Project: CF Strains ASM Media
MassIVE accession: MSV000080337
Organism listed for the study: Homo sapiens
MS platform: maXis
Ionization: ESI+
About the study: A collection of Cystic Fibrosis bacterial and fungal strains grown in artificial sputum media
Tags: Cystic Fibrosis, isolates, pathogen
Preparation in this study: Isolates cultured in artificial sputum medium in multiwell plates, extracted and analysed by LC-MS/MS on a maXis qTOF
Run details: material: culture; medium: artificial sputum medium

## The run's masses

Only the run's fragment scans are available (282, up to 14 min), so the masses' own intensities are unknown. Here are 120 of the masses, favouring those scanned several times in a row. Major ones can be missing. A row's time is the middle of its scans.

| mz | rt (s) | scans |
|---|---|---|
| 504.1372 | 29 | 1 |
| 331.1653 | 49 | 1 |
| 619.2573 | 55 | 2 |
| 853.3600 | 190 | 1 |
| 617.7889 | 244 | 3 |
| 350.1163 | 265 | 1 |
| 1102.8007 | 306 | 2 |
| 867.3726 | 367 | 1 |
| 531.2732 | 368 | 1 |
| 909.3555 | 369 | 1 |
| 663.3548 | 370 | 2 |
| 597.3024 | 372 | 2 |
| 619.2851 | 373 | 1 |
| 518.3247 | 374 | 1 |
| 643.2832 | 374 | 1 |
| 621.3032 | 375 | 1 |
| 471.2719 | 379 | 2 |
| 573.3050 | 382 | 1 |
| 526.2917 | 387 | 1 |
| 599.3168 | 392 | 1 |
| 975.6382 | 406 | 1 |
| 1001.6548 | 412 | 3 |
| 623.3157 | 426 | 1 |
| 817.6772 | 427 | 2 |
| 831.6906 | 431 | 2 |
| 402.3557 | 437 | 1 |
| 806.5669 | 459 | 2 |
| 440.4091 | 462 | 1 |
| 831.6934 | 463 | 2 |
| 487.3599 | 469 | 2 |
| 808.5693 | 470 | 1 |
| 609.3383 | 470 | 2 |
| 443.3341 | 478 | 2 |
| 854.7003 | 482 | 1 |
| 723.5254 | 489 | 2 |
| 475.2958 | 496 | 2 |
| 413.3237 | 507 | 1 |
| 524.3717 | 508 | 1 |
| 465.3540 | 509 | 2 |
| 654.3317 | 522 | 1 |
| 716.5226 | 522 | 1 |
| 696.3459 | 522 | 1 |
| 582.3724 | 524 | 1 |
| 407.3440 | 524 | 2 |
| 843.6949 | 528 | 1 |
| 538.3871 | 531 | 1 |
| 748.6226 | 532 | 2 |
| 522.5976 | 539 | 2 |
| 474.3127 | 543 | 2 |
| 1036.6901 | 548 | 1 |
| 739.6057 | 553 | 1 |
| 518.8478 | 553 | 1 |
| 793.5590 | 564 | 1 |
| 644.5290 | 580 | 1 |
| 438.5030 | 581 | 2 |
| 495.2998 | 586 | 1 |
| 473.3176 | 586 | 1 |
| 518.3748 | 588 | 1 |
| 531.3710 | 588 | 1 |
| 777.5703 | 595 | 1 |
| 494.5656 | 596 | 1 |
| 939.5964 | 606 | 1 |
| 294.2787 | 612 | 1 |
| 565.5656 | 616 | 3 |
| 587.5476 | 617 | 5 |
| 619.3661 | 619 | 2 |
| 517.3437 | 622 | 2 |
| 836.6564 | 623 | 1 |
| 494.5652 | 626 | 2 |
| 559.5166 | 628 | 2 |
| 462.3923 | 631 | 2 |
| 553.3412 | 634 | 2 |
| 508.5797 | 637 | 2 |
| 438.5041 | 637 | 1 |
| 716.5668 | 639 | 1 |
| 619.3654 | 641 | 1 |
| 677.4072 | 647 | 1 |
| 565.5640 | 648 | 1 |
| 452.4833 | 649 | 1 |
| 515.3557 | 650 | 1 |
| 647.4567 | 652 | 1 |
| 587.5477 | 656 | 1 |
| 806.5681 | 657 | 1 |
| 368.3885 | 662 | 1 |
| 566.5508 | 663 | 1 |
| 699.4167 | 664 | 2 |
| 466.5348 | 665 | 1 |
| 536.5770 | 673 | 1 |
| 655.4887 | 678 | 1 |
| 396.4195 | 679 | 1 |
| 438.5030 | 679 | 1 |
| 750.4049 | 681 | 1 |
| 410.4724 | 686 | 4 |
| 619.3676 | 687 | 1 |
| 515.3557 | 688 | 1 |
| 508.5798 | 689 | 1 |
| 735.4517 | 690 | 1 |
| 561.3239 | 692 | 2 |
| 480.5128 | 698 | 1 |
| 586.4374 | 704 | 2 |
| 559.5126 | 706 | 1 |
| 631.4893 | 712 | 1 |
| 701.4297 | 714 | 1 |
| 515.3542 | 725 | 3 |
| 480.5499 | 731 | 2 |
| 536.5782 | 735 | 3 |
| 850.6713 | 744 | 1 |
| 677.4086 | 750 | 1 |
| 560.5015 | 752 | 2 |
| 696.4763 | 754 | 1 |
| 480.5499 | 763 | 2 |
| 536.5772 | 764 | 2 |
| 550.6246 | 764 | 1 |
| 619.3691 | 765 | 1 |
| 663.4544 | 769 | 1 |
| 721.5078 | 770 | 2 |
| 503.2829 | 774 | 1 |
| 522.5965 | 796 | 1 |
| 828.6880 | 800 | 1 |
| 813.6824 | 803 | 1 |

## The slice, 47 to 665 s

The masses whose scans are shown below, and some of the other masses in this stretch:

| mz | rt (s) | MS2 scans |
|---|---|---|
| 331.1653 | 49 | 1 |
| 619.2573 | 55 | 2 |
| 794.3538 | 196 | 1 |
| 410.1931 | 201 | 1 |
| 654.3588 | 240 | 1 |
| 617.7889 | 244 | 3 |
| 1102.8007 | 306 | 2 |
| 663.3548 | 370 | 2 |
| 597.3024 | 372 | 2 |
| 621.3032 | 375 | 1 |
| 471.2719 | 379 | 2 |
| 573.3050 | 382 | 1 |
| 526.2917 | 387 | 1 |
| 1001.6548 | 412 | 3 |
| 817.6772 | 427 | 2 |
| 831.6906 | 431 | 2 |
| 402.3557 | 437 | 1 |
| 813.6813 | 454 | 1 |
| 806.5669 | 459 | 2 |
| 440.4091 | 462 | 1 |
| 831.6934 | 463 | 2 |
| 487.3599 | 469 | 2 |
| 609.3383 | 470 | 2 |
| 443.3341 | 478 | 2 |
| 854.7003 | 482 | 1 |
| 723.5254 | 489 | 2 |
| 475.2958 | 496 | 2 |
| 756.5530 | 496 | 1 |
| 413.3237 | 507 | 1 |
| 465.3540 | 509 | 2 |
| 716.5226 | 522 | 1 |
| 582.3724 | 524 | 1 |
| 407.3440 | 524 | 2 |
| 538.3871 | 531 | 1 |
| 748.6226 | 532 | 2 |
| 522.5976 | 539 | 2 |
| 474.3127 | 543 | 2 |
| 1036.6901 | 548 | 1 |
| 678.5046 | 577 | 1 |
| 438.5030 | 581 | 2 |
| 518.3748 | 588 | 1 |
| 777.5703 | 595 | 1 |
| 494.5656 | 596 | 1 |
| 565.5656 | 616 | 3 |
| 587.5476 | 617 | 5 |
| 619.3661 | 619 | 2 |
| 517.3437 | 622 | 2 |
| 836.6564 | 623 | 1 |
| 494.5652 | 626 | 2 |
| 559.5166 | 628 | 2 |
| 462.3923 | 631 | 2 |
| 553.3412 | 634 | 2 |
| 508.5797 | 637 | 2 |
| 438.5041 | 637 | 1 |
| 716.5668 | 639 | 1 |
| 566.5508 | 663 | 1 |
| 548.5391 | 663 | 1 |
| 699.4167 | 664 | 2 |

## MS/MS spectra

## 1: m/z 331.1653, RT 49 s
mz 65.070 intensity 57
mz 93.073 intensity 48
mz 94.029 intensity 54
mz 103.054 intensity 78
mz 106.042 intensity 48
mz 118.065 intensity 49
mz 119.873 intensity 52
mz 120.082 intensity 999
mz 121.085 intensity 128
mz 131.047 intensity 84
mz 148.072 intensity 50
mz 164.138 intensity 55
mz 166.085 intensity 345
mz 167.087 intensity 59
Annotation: Composition C18H23N2O4+; not identified further. (p = 1.00). Likely class: Carboxylic acids and derivatives.
Peak formulas, by exact mass:
- 166.085: C9H12NO2+
- 120.082: C8H10N+
- 118.065: C8H8N+
- 103.054: C8H7+
- 94.029: C5H4NO+

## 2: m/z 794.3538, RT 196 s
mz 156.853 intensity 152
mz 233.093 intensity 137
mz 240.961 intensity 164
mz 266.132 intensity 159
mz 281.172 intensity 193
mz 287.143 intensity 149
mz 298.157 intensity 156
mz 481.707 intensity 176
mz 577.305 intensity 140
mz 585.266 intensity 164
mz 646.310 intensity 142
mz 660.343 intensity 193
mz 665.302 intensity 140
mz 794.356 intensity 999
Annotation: C33H53N7NaO14+; most likely C33H53N7O14 as [M+Na]+. No structure assigned. Another ion of the same compound would help confirm this. (p = 0.79).
Peak formulas, by exact mass:
- 794.356: C33H53N7NaO14+ (precursor)
- 266.132: C8H17N7NaO2+

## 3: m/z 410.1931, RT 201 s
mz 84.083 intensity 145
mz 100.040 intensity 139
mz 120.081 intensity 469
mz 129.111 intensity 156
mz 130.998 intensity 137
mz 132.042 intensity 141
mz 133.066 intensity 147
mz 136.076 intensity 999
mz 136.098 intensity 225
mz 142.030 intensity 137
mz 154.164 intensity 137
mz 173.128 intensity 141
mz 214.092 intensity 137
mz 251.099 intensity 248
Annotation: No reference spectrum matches. No formula scored well. Fragments with one fitting formula: 120.081 C8H10N+, 100.040 C4H6NO2+.

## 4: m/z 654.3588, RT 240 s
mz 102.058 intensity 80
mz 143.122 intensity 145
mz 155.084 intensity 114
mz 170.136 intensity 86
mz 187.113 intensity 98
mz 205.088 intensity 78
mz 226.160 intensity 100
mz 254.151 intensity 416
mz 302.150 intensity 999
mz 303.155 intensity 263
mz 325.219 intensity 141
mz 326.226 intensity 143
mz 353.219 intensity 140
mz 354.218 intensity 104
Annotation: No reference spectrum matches. No formula scored well.

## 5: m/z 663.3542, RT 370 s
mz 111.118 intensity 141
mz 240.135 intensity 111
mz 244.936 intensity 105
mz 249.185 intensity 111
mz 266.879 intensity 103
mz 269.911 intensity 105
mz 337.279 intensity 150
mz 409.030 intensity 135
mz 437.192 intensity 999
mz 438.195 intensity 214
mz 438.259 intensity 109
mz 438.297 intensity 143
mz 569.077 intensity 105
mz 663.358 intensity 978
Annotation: Best ion formula, uncertain: C30H56NaO14+. Another ion of the same compound would help confirm this. Some main peaks are unassigned, so the spectrum may be mixed.

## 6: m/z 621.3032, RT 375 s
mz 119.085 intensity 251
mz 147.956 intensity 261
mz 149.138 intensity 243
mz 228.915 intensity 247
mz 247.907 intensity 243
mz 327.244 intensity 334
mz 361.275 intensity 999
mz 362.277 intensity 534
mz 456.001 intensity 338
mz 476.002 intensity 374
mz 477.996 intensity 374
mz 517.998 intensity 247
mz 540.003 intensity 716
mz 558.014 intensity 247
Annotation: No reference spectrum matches. No formula scored well.

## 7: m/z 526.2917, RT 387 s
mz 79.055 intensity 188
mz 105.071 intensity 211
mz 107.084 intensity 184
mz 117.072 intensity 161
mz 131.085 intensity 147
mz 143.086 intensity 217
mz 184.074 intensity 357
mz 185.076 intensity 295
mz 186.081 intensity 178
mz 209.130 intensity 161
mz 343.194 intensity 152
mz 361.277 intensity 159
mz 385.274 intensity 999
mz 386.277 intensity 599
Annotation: Best ion formula, uncertain: C27H45NO7P+. (p = 0.77).
Peak formulas, by exact mass:
- 385.274: C25H37O3+
- 209.130: C9H22O3P+
- 184.074: C5H15NO4P+
- 143.086: C11H11+
- 131.085: C10H11+
- 107.084: C8H11+
- 105.071: C8H9+
- 79.055: C6H7+

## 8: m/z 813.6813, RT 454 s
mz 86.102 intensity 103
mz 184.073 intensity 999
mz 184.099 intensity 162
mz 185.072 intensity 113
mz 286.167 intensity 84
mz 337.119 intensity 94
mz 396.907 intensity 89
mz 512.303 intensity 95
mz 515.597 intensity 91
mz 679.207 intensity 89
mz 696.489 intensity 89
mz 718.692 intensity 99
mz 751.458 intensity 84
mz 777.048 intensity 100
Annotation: [M+H]+ of SM 42:2;O2, C47H93N2O6P (rule-based lipid annotation).
Peak formulas, by exact mass:
- 184.073: C5H15NO4P+

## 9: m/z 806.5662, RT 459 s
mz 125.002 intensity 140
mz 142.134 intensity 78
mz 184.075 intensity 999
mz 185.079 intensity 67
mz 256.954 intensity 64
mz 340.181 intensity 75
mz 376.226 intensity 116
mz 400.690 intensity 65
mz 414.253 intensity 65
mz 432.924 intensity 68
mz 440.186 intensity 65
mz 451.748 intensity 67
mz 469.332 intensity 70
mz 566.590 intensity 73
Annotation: PC 38:6, C46H80NO8P, [M+H]+; phosphatidylcholine by its class-specific fragments.
Peak formulas, by exact mass:
- 566.590: C37H76NO2+

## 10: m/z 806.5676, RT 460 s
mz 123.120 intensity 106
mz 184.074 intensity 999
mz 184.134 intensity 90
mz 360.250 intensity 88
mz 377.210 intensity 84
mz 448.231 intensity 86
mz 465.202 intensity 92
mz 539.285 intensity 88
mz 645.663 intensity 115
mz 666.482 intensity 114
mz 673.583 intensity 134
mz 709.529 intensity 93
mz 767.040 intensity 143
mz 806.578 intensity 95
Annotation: phosphatidylcholine; PC 38:6; C46H80NO8P; [M+H]+.
Peak formulas, by exact mass:
- 806.578: C46H81NO8P+ (precursor)
- 709.529: C45H74O4P+
- 666.482: C38H69NO6P+
- 465.202: C24H34O7P+
- 184.134: C10H18NO2+
- 184.074: C5H15NO4P+

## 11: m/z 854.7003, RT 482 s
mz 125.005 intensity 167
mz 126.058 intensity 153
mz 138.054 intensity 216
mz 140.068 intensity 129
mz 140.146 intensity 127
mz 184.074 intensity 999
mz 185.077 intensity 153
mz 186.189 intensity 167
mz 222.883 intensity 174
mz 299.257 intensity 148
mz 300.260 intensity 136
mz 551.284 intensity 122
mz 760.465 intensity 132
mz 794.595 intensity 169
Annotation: Best ion formula, uncertain: C50H97NO7P+.

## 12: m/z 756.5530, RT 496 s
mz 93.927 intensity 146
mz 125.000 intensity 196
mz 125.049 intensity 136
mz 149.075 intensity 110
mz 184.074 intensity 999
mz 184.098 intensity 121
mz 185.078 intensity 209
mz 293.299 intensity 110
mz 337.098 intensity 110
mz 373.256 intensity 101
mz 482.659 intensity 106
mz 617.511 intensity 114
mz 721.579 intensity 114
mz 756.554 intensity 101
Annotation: Fragments are those of a phosphatidylcholine. Mass fits PC 34:3, C42H78NO8P, as [M+H]+.
Peak formulas, by exact mass:
- 756.554: C42H79NO8P+ (precursor)
- 184.098: C9H14NO3+
- 125.000: C2H6O4P+

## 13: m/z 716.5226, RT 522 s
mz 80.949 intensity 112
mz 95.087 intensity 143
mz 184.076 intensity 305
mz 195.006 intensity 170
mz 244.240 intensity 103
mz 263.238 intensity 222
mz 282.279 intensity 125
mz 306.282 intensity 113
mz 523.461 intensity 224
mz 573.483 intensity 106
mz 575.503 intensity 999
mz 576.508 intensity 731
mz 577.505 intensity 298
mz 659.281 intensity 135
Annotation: Composition C39H75NO8P+; not identified further. (p = 1.00).
Peak formulas, by exact mass:
- 576.508: C33H71NO4P+
- 575.503: C37H67O4+
- 306.282: C20H36NO+
- 282.279: C18H36NO+
- 263.238: C18H31O+
- 195.006: C5H8O6P+
- 184.076: C12H10NO+

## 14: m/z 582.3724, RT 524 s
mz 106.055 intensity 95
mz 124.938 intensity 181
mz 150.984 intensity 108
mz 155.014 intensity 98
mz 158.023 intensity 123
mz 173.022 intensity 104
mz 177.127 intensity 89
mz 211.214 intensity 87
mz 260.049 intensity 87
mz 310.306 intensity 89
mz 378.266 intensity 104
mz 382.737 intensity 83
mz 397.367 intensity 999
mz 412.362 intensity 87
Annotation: A weak lead: LPS 22:0, C28H56NO9P, [M+H]+. A better scan would help confirm this. (p = 0.69).
Peak formulas, by exact mass:
- 397.367: C25H49O3+
- 177.127: C12H17O+

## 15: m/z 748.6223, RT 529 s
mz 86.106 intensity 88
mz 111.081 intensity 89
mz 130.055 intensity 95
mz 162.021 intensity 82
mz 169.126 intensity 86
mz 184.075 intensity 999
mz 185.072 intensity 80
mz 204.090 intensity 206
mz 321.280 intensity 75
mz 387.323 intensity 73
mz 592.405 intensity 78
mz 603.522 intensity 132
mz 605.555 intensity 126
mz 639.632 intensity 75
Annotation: Level 3: PC O-34:0 | C42H86NO7P | [M+H]+.
Peak formulas, by exact mass:
- 639.632: C41H83O4+
- 605.555: C39H73O4+
- 387.323: C26H43O2+
- 321.280: C21H37O2+
- 184.075: C12H10NO+
- 111.081: C7H11O+

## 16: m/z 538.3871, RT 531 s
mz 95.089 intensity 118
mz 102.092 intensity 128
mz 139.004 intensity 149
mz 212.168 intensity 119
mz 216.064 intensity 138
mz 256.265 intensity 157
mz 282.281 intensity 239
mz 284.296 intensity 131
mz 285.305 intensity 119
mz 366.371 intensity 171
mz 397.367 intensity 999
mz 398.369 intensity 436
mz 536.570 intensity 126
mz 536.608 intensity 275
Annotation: LPE 22:0, C27H56NO7P, [M+H]+; lysophosphatidylethanolamine by its class-specific fragments.
Peak formulas, by exact mass:
- 397.367: C25H49O3+
- 366.371: C24H48NO+
- 284.296: C18H38NO+
- 282.281: C18H36NO+
- 256.265: C16H34NO+
- 102.092: C5H12NO+

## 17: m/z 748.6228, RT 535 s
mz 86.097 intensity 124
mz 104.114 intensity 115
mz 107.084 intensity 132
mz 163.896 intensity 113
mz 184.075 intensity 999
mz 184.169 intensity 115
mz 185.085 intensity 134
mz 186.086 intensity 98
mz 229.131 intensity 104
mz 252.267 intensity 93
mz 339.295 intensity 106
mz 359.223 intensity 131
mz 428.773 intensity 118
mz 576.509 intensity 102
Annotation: ether phosphatidylcholine; PC O-34:0; C42H86NO7P; [M+H]+.
Peak formulas, by exact mass:
- 576.509: C33H71NO4P+
- 252.267: C17H34N+
- 184.169: C11H22NO+
- 184.075: C12H10NO+
- 107.084: C8H11+
- 86.097: C5H12N+

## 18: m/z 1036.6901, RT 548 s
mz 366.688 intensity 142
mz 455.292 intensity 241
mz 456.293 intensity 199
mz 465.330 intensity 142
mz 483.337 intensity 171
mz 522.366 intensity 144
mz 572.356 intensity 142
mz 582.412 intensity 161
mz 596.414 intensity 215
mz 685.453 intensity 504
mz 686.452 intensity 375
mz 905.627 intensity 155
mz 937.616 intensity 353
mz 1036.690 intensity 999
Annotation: C53H94N7O13+; most likely C53H93N7O13 as [M+H]+. No structure assigned. (p = 0.74) Likely class: Peptidomimetics.

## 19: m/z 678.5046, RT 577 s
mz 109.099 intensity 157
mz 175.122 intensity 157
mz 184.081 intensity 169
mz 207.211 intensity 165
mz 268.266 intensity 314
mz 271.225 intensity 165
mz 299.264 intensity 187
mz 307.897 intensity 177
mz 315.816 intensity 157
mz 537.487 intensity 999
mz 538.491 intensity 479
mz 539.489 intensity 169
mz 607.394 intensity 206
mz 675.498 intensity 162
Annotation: Level 3: PE 31:0 | C36H72NO8P | [M+H]+. Sum composition; the individual chains are not resolved.
Peak formulas, by exact mass:
- 537.487: C34H65O4+
- 271.225: C16H31O3+
- 268.266: C17H34NO+
- 207.211: C15H27+

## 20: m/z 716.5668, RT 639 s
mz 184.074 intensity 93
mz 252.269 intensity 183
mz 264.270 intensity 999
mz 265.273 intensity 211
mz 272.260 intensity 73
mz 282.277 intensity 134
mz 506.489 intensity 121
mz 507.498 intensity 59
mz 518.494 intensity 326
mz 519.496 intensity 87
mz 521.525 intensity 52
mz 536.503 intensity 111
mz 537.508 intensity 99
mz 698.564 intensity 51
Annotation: C40H78NO9+; most likely C40H77NO9 as [M+H]+. No structure assigned. (p = 0.96). Likely class: Sphingolipids.
Peak formulas, by exact mass:
- 536.503: C34H66NO3+
- 518.494: C34H64NO2+
- 506.489: C33H64NO2+
- 282.277: C18H36NO+
- 272.260: C16H34NO2+
- 264.270: C18H34N+
- 252.269: C17H34N+

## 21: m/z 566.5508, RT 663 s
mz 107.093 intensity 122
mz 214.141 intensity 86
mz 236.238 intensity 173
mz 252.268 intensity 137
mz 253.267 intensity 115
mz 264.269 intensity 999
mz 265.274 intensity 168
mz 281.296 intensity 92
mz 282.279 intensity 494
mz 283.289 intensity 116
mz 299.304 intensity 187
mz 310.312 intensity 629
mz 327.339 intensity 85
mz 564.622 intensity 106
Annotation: Lipid: Cer 18:1;O2/18:0 (C36H71NO3, [M+H]+).
Peak formulas, by exact mass:
- 310.312: C20H40NO+
- 282.279: C18H36NO+
- 264.269: C18H34N+
- 252.268: C17H34N+
- 236.238: C16H30N+

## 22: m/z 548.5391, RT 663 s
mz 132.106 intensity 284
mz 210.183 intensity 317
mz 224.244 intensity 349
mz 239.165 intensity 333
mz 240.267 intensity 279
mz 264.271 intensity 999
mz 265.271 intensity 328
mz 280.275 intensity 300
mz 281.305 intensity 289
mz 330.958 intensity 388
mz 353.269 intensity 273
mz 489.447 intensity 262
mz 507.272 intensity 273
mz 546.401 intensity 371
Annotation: The fragments point to ceramide: Cer 18:1;O2/18:0, C36H71NO3, [M+H-H2O]+. Double-bond positions are not determined.
Peak formulas, by exact mass:
- 240.267: C16H34N+

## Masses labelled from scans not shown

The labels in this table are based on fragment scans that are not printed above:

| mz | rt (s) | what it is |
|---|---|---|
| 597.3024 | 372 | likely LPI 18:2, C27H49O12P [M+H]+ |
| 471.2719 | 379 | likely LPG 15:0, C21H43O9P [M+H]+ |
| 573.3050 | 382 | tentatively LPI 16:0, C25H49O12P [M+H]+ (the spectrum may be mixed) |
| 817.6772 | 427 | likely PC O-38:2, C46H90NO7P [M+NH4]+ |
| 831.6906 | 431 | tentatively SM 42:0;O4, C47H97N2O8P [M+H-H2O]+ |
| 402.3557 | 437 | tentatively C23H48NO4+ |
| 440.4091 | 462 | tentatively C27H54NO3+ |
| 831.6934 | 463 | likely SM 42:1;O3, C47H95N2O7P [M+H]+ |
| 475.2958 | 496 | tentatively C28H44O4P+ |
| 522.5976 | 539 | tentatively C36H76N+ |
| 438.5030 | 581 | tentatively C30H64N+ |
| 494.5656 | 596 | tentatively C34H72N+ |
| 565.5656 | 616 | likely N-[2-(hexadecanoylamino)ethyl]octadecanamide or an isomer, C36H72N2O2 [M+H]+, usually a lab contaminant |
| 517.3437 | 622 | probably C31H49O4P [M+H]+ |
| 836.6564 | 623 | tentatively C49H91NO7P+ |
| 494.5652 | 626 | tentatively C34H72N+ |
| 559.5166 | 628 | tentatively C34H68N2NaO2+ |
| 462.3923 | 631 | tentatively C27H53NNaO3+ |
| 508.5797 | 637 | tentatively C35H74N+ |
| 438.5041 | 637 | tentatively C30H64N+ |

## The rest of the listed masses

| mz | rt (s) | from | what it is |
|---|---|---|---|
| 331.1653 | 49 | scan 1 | C18H23N2O4+ |
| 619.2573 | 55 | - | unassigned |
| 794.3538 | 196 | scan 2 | probably C33H53N7O14 [M+Na]+ |
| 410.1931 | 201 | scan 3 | unassigned |
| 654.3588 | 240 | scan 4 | unassigned |
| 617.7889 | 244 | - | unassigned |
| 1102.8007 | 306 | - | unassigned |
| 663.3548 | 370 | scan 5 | tentatively C30H56NaO14+ (the spectrum may be mixed) |
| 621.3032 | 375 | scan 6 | unassigned |
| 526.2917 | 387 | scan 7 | tentatively C27H45NO7P+ |
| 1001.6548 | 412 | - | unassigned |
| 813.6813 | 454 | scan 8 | SM 42:2;O2, C47H93N2O6P [M+H]+ |
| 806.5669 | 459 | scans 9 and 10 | PC 38:6, C46H80NO8P [M+H]+ |
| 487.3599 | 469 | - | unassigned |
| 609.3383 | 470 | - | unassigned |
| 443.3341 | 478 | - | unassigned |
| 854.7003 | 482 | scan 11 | tentatively C50H97NO7P+ |
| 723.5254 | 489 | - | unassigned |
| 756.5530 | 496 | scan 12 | PC 34:3, C42H78NO8P [M+H]+ |
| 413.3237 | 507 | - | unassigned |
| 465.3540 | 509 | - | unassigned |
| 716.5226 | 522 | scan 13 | C39H75NO8P+ |
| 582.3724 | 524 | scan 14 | tentatively LPS 22:0, C28H56NO9P [M+H]+ |
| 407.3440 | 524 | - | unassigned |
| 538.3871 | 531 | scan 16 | LPE 22:0, C27H56NO7P [M+H]+ |
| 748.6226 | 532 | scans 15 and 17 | PC O-34:0, C42H86NO7P [M+H]+ |
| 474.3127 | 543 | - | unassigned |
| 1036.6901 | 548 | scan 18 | probably C53H93N7O13 [M+H]+ |
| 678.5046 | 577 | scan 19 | PE 31:0, C36H72NO8P [M+H]+ |
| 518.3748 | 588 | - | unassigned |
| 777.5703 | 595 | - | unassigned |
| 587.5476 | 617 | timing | probably [M+Na]+ of the molecule that gives 565.5656 (likely N-[2-(hexadecanoylamino)ethyl]octadecanamide or an isomer), usually a lab contaminant |
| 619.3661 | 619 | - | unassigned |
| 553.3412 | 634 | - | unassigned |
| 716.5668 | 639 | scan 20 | probably C40H77NO9 [M+H]+ |
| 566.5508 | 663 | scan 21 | Cer 18:1;O2/18:0, C36H71NO3 [M+H]+ |
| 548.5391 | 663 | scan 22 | Cer 18:1;O2/18:0, C36H71NO3 [M+H-H2O]+ |
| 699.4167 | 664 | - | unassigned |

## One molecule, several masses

- At 616 s, 2 masses probably come from one molecule, likely N-[2-(hexadecanoylamino)ethyl]octadecanamide or an isomer (C36H72N2O2), usually a lab contaminant: 565.5656 [M+H]+ and 587.5476 [M+Na]+.